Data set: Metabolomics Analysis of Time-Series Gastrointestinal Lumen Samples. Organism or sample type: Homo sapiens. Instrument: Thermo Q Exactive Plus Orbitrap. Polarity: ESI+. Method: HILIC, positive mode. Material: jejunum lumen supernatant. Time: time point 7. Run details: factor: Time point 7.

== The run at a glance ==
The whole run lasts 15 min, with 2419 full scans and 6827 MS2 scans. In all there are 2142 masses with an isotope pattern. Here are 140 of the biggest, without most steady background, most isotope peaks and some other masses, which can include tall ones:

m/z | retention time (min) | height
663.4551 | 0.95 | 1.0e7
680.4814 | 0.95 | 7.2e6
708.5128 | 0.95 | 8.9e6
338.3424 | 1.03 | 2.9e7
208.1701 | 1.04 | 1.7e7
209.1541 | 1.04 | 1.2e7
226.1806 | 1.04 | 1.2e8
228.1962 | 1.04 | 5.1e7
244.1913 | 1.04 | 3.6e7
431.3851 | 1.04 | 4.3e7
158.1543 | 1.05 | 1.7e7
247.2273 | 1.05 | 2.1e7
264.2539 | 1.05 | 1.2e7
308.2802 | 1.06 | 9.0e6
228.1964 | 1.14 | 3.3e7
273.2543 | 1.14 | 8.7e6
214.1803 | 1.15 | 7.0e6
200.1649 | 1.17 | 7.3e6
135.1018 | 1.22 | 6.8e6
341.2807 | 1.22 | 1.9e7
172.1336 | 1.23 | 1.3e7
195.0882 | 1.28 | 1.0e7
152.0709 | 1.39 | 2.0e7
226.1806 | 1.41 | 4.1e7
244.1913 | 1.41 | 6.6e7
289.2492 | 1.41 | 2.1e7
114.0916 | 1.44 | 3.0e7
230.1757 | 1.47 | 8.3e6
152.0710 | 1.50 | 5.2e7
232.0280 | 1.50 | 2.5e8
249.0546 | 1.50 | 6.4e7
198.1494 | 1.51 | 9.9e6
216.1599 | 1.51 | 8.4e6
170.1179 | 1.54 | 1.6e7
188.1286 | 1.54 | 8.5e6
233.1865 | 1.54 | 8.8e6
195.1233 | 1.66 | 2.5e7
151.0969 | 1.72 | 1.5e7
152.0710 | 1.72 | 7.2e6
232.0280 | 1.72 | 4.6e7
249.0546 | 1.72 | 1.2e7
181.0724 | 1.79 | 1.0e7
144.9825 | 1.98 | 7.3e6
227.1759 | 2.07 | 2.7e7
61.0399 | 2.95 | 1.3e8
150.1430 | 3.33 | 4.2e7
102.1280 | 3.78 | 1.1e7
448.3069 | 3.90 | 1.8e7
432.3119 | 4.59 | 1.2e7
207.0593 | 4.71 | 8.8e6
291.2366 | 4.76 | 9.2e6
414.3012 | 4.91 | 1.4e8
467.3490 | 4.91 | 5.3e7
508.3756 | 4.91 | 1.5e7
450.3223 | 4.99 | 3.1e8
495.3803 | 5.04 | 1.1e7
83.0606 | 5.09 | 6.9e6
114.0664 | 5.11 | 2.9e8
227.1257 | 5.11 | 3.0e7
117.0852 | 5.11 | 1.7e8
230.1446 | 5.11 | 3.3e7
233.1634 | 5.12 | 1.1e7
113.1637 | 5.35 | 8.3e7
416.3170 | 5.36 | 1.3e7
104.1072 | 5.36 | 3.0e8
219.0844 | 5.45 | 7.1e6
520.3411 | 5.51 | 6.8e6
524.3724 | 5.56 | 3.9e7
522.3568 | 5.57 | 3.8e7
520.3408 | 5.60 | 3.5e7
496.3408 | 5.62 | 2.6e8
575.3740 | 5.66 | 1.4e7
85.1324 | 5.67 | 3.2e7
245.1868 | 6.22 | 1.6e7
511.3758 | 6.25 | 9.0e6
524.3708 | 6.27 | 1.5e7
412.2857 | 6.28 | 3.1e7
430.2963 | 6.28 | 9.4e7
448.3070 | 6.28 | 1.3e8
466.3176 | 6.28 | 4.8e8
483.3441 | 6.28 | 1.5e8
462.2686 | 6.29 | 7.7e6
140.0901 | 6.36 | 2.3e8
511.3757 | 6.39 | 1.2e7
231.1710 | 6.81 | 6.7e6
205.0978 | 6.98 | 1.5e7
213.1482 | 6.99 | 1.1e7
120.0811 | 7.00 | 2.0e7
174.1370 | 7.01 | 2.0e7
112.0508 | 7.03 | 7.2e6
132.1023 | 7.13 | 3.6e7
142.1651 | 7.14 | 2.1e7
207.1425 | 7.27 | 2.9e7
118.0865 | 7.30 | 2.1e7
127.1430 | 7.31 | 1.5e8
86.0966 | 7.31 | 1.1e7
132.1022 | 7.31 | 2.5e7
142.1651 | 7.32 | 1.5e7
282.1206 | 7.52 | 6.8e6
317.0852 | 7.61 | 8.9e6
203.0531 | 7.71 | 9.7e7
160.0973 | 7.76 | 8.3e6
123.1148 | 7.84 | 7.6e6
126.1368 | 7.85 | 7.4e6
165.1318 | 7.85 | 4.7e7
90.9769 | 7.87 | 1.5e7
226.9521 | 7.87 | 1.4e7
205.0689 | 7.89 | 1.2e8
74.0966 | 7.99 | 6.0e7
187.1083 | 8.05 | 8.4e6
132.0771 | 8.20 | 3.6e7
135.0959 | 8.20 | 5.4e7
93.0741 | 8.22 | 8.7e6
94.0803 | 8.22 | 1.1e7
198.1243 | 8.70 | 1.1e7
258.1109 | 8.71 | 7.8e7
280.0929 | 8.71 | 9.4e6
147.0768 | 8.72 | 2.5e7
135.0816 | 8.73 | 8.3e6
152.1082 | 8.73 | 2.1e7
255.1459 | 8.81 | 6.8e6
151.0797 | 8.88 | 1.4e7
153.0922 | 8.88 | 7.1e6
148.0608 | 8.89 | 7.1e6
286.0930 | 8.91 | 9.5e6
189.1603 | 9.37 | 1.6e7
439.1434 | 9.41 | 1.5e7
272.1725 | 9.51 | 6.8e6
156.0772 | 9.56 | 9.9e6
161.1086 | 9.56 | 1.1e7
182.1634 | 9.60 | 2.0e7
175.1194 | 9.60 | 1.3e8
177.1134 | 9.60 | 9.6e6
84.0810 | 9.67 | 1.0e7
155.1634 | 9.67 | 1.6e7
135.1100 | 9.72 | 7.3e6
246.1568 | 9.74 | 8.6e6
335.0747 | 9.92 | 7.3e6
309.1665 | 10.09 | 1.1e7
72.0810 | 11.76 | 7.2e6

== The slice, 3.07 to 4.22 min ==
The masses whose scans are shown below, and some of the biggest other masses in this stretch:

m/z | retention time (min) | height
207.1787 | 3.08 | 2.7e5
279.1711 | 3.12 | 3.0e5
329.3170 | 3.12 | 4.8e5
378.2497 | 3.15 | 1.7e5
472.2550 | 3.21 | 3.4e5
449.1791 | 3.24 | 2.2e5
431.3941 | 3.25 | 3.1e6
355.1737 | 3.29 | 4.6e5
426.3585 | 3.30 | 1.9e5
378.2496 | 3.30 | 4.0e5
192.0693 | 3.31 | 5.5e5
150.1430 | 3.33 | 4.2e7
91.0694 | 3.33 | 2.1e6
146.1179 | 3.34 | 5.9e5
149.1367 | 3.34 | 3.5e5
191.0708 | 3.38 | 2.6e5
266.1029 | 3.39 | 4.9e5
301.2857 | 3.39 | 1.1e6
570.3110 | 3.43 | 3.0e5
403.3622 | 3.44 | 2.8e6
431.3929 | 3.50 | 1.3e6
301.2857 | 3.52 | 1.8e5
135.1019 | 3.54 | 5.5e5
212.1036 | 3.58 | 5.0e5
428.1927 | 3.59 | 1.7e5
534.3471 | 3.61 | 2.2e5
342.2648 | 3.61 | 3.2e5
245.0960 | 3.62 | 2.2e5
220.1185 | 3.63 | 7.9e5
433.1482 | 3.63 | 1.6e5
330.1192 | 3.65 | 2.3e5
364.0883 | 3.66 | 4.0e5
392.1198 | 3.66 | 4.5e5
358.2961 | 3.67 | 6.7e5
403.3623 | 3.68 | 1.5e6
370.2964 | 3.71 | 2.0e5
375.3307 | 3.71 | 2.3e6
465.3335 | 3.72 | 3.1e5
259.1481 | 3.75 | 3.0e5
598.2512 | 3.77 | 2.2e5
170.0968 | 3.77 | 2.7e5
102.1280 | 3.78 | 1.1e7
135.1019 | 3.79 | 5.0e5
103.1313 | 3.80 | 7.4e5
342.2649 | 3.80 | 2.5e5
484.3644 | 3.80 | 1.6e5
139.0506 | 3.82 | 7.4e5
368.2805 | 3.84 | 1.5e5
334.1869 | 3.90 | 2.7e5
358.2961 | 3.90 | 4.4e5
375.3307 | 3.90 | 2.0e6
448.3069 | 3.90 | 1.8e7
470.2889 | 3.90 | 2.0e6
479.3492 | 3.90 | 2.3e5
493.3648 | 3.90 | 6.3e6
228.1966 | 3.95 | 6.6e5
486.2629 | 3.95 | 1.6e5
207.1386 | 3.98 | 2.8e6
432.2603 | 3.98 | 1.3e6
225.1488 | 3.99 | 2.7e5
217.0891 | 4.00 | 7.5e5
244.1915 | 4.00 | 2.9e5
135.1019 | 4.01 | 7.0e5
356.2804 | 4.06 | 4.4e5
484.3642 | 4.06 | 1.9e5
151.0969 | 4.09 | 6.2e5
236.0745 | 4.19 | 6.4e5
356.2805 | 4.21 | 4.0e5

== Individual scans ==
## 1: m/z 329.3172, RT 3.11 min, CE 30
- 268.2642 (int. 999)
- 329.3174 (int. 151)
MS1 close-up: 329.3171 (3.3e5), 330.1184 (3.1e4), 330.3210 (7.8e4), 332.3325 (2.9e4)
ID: Tentative composition C19H41N2O2+. (p = 0.87).
Peak formulas, by exact mass:
- 268.2642 C17H34NO+ loss of C2H7NO
- 329.3174 C19H41N2O2+ (precursor)
Structure candidates for C19H40N2O2 [M+H]+, most likely first:
- N,N-dimethyl-3-(tetradecanoylamino)propan-1-amine oxide, CCCCCCCCCCCCCC(=O)NCCC[N+](C)(C)[O-], p=13%
- something else, p=87%

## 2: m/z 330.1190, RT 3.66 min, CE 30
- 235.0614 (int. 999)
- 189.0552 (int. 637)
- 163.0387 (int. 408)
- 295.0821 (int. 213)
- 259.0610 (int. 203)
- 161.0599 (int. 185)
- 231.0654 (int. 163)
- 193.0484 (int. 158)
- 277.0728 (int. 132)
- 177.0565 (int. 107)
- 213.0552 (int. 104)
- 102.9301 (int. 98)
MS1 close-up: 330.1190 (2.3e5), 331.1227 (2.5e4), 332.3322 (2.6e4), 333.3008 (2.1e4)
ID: Tentative composition C14H20NO8+. (p = 0.80).
Peak formulas, by exact mass:
- 161.0599 C10H9O2+
- 163.0387 C9H7O3+
- 189.0552 C11H9O3+
- 213.0552 C13H9O3+
- 231.0654 C13H11O4+
- 235.0614 C12H11O5+
- 259.0610 C14H11O5+
- 295.0821 C14H15O7+ loss of H2O + NH3

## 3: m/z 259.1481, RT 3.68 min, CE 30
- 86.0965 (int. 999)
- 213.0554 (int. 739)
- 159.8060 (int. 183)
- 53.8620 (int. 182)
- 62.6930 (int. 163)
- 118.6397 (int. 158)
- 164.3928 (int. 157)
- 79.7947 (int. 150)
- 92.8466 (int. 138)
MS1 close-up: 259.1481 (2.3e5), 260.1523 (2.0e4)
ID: Composition C12H23N2O2S+; not identified further. Another ion of the same compound would help confirm this. Some main peaks are unassigned, so the spectrum may be mixed.

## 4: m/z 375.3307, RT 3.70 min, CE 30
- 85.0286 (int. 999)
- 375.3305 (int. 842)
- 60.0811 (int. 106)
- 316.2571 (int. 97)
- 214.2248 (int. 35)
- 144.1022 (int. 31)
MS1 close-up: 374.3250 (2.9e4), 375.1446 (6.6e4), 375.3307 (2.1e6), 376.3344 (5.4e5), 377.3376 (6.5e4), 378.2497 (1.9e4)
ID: By mass alone: 85.0286 C4H5O2+, 60.0811 C3H10N+. Often a marker: 85.0286 (the acylcarnitine marker); isomers are possible.

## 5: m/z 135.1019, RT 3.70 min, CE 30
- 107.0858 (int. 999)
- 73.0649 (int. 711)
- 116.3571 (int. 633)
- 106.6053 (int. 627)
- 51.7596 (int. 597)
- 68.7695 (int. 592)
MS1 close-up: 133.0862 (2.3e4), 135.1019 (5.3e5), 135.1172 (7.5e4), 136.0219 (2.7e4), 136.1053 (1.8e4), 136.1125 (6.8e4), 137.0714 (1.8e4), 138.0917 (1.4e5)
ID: Composition C6H15O3+; not identified further. This scan alone may not settle the call. Some main peaks are unassigned, so the spectrum may be mixed.

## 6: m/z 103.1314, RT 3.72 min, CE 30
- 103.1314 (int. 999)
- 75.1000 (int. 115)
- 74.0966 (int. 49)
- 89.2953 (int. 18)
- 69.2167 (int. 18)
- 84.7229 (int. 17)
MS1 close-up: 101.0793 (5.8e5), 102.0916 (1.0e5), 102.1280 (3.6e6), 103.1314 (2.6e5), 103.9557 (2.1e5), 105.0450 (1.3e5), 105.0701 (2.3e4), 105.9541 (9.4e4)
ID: Composition C6H16N+; not identified further. The selected precursor is its M+1 isotope peak.

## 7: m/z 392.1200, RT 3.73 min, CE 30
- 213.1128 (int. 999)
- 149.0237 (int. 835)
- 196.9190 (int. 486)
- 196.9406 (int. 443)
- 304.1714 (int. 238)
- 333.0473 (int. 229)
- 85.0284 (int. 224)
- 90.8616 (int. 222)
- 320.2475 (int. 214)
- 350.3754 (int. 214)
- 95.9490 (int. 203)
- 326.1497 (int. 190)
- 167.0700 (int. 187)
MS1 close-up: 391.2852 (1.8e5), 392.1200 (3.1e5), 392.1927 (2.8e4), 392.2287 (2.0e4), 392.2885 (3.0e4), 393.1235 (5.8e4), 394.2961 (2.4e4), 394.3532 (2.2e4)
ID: Tentative composition C15H22NO11+. This scan alone may not settle the call.

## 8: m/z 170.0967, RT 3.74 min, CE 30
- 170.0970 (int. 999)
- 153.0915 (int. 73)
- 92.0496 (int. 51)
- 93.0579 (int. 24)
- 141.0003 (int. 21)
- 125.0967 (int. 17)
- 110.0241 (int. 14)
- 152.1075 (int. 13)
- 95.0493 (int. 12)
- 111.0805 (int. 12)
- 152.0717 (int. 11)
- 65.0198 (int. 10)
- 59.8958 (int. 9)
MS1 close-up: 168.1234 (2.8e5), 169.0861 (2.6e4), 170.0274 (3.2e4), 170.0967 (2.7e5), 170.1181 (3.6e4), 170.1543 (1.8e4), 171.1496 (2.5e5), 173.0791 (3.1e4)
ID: Composition C12H12N+; not identified further.

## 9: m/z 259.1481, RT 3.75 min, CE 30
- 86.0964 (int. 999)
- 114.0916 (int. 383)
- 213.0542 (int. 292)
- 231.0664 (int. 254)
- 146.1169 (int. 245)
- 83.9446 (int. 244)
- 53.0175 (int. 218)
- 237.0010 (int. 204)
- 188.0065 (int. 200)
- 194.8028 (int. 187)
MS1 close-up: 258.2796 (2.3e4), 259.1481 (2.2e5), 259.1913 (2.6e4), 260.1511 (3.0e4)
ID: Composition C12H23N2O2S+; not identified further. Another ion of the same compound would help confirm this.

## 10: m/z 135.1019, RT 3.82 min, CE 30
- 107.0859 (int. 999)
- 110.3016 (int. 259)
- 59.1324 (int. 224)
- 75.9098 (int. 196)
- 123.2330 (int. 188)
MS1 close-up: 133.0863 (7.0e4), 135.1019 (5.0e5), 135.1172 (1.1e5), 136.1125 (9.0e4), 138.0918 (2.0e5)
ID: Composition C6H15O3+; not identified further. This scan alone may not settle the call. Some main peaks are unassigned, so the spectrum may be mixed.

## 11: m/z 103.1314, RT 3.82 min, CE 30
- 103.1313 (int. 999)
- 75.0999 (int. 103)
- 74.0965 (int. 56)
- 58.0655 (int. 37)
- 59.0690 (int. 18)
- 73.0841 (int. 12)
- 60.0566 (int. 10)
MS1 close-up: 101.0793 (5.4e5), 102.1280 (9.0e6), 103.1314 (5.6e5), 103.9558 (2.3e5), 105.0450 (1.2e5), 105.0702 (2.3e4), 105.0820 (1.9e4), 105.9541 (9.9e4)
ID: Composition C6H16N+; not identified further. The selected precursor is its M+1 isotope peak.

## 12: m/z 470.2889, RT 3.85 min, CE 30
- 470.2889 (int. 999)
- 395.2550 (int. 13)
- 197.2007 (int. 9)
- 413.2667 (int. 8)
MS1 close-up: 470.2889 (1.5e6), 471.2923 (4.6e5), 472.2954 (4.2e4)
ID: Tentative composition C26H41NNaO5+. This scan alone may not settle the call.

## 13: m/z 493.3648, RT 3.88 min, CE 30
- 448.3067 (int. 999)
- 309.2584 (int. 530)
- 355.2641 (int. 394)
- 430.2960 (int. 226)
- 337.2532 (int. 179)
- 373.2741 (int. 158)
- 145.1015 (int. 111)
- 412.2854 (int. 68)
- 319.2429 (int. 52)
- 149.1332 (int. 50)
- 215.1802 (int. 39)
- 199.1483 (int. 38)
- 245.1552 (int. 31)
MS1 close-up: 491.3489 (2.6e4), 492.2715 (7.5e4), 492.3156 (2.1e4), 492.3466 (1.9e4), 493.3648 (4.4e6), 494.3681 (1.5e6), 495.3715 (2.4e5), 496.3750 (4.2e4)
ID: Ion C28H49N2O5+, likely [M+NH4]+ of C28H45NO5; structure open. (p = 0.81).
Peak formulas, by exact mass:
- 145.1015 C11H13+
- 149.1332 C11H17+
- 373.2741 C24H37O3+
- 412.2854 C26H38NO3+
- 430.2960 C26H40NO4+
- 448.3067 C26H42NO5+ loss of C2H7N

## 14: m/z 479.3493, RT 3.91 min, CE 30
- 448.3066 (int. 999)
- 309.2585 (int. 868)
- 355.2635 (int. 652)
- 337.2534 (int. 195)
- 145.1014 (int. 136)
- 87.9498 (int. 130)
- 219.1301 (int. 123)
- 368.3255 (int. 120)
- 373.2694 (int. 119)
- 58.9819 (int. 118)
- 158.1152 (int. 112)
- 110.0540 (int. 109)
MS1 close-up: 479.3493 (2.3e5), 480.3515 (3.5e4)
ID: Candidate ion formulas, none certain: C27H47N2O5+, score 0.50. Under C27H47N2O5+: assigned product ions: 448.3066 C26H42NO5+, 355.2635 C24H35O2+, 337.2534 C24H33O+, 145.1014 C11H13+. Precursor loses CH5N to 448.3066.

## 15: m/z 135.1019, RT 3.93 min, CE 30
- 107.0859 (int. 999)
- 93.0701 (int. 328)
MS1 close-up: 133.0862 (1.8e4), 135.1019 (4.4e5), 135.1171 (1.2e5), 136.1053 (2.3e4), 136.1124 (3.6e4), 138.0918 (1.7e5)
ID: Composition C6H15O3+; not identified further. This scan alone may not settle the call. Some main peaks are unassigned, so the spectrum may be mixed.

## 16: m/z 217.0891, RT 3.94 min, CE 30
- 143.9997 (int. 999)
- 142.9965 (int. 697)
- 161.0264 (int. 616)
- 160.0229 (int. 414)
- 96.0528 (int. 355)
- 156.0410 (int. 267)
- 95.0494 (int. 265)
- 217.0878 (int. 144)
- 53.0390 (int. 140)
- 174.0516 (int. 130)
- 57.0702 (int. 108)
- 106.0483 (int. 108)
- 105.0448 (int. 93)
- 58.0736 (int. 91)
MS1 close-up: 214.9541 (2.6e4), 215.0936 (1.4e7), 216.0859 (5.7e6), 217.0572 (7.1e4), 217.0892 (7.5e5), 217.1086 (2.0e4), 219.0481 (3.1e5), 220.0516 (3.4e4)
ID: Probably not a sample metabolite as such: magnesium adduct ion, MgC4H16N3O4Na+. (p = 0.55)

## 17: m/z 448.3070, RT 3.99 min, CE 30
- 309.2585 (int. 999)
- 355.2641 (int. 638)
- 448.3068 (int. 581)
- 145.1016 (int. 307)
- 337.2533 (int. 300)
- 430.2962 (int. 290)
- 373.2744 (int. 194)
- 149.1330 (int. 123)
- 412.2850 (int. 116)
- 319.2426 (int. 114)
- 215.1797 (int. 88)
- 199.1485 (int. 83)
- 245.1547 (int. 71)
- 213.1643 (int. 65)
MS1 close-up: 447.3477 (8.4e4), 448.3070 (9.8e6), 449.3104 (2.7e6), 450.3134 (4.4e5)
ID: Elutes with scan 12, and the two masses fit one molecule, C26H41NO5, as [M+Na]+ there and [M+H]+ here. The ion is then C26H42NO5+.
Peak formulas, by exact mass:
- 145.1016 C11H13+
- 149.1330 C11H17+
- 199.1485 C15H19+
- 213.1643 C16H21+
- 215.1797 C16H23+
- 245.1547 C16H21O2+
- 309.2585 C23H33+
- 319.2426 C24H31+
- 337.2533 C24H33O+
- 355.2641 C24H35O2+ loss of C2H7NO3
- 373.2744 C24H37O3+ loss of C2H5NO2
- 412.2850 C26H38NO3+ loss of 2 H2O
- 430.2962 C26H40NO4+ loss of H2O
- 448.3068 C26H42NO5+ (precursor)

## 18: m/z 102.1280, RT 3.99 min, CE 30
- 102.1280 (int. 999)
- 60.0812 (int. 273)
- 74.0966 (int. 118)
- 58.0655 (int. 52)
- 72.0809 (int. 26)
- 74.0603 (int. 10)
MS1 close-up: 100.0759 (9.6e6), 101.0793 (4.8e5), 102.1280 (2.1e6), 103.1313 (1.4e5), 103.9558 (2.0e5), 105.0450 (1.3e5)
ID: Composition C6H16N+; not identified further. (p = 1.00).
Peak formulas, by exact mass:
- 58.0655 C3H8N+ loss of C3H8
- 60.0812 C3H10N+ loss of C3H6
- 72.0809 C4H10N+ loss of C2H6
- 74.0966 C4H12N+ loss of C2H4
- 102.1280 C6H16N+ (precursor)

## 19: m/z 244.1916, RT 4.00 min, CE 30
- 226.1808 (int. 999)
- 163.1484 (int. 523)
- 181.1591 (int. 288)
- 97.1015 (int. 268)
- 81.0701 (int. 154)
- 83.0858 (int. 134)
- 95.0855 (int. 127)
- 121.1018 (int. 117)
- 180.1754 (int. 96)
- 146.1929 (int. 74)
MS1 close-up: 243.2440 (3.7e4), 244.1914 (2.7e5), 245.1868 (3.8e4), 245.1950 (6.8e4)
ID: Ion C13H26NO3+, likely [M+H]+ of C13H25NO3; structure open. (p = 0.96).
Peak formulas, by exact mass:
- 81.0701 C6H9+
- 83.0858 C6H11+
- 95.0855 C7H11+
- 97.1015 C7H13+
- 121.1018 C9H13+
- 163.1484 C12H19+
- 180.1754 C12H22N+ loss of CH2O2 + H2O
- 181.1591 C12H21O+ loss of CH5NO2
- 226.1808 C13H24NO2+ loss of H2O
Structure candidates for C13H25NO3 [M+H]+, most likely first:
- 12-formamidododecanoic acid, O=CNCCCCCCCCCCCC(=O)O, p=16%
- N-Undecanoylglycine, CCCCCCCCCCC(=O)NCC(=O)O, p=9%
- 13-amino-13-oxotridecanoic acid, NC(=O)CCCCCCCCCCCC(=O)O (in silico), p=3%
- something else, p=72%

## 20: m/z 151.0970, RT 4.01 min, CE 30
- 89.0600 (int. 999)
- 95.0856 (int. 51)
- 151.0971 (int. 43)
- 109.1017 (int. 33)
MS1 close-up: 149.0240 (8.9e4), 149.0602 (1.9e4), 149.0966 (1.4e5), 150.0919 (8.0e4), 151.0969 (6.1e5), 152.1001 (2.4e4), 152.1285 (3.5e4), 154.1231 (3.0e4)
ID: Ion C6H15O4+, likely [M+H]+ of C6H14O4; structure open. (p = 0.98).
Peak formulas, by exact mass:
- 89.0600 C4H9O2+ loss of C2H6O2
- 151.0971 C6H15O4+ (precursor)
Structure candidates for C6H14O4 [M+H]+, most likely first:
- Triethylene glycol, OCCOCCOCCO, p=45%
- something else, p=55%

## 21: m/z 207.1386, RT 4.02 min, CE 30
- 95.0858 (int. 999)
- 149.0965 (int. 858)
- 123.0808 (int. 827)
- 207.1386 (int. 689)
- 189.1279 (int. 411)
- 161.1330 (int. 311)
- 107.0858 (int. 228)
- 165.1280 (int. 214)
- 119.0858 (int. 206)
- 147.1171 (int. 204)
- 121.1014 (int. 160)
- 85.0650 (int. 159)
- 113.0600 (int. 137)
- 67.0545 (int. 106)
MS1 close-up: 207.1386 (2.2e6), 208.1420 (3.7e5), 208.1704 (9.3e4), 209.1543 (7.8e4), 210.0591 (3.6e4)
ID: Composition C13H19O2+; not identified further. (p = 1.00).
Peak formulas, by exact mass:
- 67.0545 C5H7+
- 85.0650 C5H9O+
- 95.0858 C7H11+
- 107.0858 C8H11+
- 113.0600 C6H9O2+ loss of C7H10
- 119.0858 C9H11+ loss of C4H8O2
- 121.1014 C9H13+ loss of C4H6O2
- 123.0808 C8H11O+ loss of C5H8O
- 147.1171 C11H15+ loss of C2H4O2
- 149.0965 C10H13O+ loss of C3H6O
- 161.1330 C12H17+ loss of CH2O2
- 165.1280 C11H17O+ loss of C2H2O
- 189.1279 C13H17O+ loss of H2O
- 207.1386 C13H19O2+ (precursor)

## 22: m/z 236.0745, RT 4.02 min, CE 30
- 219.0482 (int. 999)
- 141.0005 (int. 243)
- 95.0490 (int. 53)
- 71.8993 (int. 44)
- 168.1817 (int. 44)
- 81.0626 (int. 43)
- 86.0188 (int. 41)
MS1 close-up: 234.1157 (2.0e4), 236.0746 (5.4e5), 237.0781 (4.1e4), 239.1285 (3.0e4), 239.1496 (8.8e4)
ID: [M+NH4]+ of C12H10O2S: Diphenylsulfone, O=S(=O)(c1ccccc1)c1ccccc1. (p = 0.95). Likely class: Benzene and substituted derivatives.
Peak formulas, by exact mass:
- 95.0490 C6H7O+
- 141.0005 C6H5O2S+ loss of C6H9N
- 219.0482 C12H11O2S+ loss of NH3
Structure candidates for C12H10O2S [M+NH4]+, most likely first:
- Diphenylsulfone, O=S(=O)(c1ccccc1)c1ccccc1, p=95%
- something else, p=5%

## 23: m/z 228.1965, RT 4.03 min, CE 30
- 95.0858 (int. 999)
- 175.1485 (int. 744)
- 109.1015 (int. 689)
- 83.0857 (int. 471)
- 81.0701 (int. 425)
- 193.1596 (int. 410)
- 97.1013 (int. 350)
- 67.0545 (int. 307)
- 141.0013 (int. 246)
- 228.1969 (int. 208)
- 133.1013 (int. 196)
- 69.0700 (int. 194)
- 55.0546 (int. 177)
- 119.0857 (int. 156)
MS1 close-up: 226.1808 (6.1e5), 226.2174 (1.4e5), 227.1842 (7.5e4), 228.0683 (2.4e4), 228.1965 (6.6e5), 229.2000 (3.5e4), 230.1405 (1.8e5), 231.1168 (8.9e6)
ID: Composition C13H26NO2+; not identified further. (p = 1.00).
Peak formulas, by exact mass:
- 55.0546 C4H7+
- 67.0545 C5H7+
- 69.0700 C5H9+
- 81.0701 C6H9+
- 83.0857 C6H11+
- 95.0858 C7H11+
- 97.1013 C7H13+
- 109.1015 C8H13+
- 119.0857 C9H11+
- 133.1013 C10H13+
- 175.1485 C13H19+ loss of 2 H2O + NH3
- 193.1596 C13H21O+ loss of H2O + NH3
- 228.1969 C13H26NO2+ (precursor)

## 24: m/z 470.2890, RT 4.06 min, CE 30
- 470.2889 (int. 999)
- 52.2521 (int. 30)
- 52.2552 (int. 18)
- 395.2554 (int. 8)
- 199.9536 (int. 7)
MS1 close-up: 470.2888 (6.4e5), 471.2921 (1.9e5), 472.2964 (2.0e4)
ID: Tentative composition C26H41NNaO5+. This scan alone may not settle the call.

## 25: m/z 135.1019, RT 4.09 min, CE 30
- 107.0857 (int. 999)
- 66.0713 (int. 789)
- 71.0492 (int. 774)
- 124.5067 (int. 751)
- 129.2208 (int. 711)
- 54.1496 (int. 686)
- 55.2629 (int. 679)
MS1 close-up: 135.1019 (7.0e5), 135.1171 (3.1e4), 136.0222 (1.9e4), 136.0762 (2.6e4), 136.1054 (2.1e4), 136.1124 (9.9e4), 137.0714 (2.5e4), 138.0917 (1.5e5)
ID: Tentative composition C6H15O3+. Some main peaks are unassigned, so the spectrum may be mixed.

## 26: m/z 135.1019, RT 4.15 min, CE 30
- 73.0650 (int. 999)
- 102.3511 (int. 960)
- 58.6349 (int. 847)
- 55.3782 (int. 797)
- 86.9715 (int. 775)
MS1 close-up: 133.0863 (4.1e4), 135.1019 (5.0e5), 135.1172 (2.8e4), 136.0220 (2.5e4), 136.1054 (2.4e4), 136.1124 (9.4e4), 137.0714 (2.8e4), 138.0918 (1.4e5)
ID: Composition C6H15O3+; not identified further. This scan alone may not settle the call. Some main peaks are unassigned, so the spectrum may be mixed.

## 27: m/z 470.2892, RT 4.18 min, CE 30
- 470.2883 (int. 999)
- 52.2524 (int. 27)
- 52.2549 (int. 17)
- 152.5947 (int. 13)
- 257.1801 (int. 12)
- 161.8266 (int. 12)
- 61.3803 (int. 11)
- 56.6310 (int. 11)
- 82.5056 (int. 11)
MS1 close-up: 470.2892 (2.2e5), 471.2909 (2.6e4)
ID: Tentative composition C26H41NNaO5+. This scan alone may not settle the call.

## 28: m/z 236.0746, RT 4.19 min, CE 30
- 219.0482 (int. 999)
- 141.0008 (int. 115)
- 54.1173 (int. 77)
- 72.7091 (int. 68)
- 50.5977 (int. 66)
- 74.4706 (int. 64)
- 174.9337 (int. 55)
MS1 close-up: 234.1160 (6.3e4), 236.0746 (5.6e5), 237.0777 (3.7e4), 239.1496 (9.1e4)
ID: Composition C12H14NO2S+; not identified further. (p = 0.92).
Peak formulas, by exact mass:
- 141.0008 C6H5O2S+ loss of C6H9N
- 219.0482 C12H11O2S+ loss of NH3

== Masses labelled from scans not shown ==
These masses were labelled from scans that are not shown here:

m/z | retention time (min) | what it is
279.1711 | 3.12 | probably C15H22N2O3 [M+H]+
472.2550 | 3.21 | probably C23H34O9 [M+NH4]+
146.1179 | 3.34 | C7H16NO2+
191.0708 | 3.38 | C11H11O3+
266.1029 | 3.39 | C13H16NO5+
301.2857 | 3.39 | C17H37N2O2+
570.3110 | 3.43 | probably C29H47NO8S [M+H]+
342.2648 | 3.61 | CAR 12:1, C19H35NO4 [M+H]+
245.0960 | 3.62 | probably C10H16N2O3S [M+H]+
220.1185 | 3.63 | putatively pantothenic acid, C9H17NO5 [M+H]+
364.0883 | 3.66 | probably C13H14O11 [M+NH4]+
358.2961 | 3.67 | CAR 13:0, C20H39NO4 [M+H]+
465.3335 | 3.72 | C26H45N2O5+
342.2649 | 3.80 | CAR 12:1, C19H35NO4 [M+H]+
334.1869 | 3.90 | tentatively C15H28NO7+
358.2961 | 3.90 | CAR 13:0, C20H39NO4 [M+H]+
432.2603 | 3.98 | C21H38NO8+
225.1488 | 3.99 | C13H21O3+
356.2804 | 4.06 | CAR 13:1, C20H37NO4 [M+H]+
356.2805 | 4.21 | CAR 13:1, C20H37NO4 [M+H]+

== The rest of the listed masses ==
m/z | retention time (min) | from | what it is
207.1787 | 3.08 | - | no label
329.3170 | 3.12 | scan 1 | tentatively C19H41N2O2+
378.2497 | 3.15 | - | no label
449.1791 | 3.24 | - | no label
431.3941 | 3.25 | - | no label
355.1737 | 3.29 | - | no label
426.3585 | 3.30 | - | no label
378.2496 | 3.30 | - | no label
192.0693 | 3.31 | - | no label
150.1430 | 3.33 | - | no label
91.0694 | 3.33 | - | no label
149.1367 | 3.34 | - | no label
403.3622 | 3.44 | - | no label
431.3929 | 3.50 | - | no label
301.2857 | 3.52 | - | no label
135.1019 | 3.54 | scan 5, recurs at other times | probably C6H15O3+ (the spectrum may be mixed) (perhaps background, or a peak's tail)
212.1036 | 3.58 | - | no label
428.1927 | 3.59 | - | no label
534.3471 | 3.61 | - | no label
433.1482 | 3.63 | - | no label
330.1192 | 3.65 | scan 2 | tentatively C14H20NO8+
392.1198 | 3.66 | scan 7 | tentatively C15H22NO11+
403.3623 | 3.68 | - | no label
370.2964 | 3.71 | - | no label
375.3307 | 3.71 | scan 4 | no label
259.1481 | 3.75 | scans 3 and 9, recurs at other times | probably C12H23N2O2S+ (the spectrum may be mixed) (perhaps background, or a peak's tail)
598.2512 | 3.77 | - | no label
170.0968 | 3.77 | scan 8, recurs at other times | probably C12H12N+ (perhaps background, or a peak's tail)
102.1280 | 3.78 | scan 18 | C6H16N+
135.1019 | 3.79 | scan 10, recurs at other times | probably C6H15O3+ (the spectrum may be mixed) (perhaps background, or a peak's tail)
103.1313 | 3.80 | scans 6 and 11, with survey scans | probably an isotope peak of 102.1280
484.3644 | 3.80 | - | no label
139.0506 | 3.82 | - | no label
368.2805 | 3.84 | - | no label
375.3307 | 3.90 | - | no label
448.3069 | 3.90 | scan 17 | C26H42NO5+, which with 470.2889 and 486.2629 fits [M+H]+ of C26H41NO5
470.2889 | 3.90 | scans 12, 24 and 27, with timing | probably [M+Na]+ of the molecule that gives 448.3069 (C26H41NO5)
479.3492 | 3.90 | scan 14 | no label
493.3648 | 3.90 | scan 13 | probably C28H45NO5 [M+NH4]+
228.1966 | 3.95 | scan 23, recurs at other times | C13H26NO2+ (perhaps background, or a peak's tail)
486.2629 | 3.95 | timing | probably [M+K]+ of the molecule that gives 448.3069 (C26H41NO5)
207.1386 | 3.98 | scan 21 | C13H19O2+
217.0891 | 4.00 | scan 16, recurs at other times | probably a magnesium adduct ion (perhaps background, or a peak's tail)
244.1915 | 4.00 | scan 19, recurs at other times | probably C13H25NO3 [M+H]+ (perhaps background, or a peak's tail)
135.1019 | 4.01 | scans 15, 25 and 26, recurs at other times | probably C6H15O3+ (the spectrum may be mixed) (perhaps background, or a peak's tail)
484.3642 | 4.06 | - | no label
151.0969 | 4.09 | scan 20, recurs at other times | probably C6H14O4 [M+H]+ (perhaps background, or a peak's tail)
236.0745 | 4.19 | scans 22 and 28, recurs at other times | Diphenylsulfone, C12H10O2S [M+NH4]+, usually a lab contaminant (perhaps background, or a peak's tail)

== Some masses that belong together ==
- At 3.90 min, 3 masses probably come from one molecule, C26H41NO5: 448.3069 [M+H]+, 470.2889 [M+Na]+ and 486.2629 [M+K]+.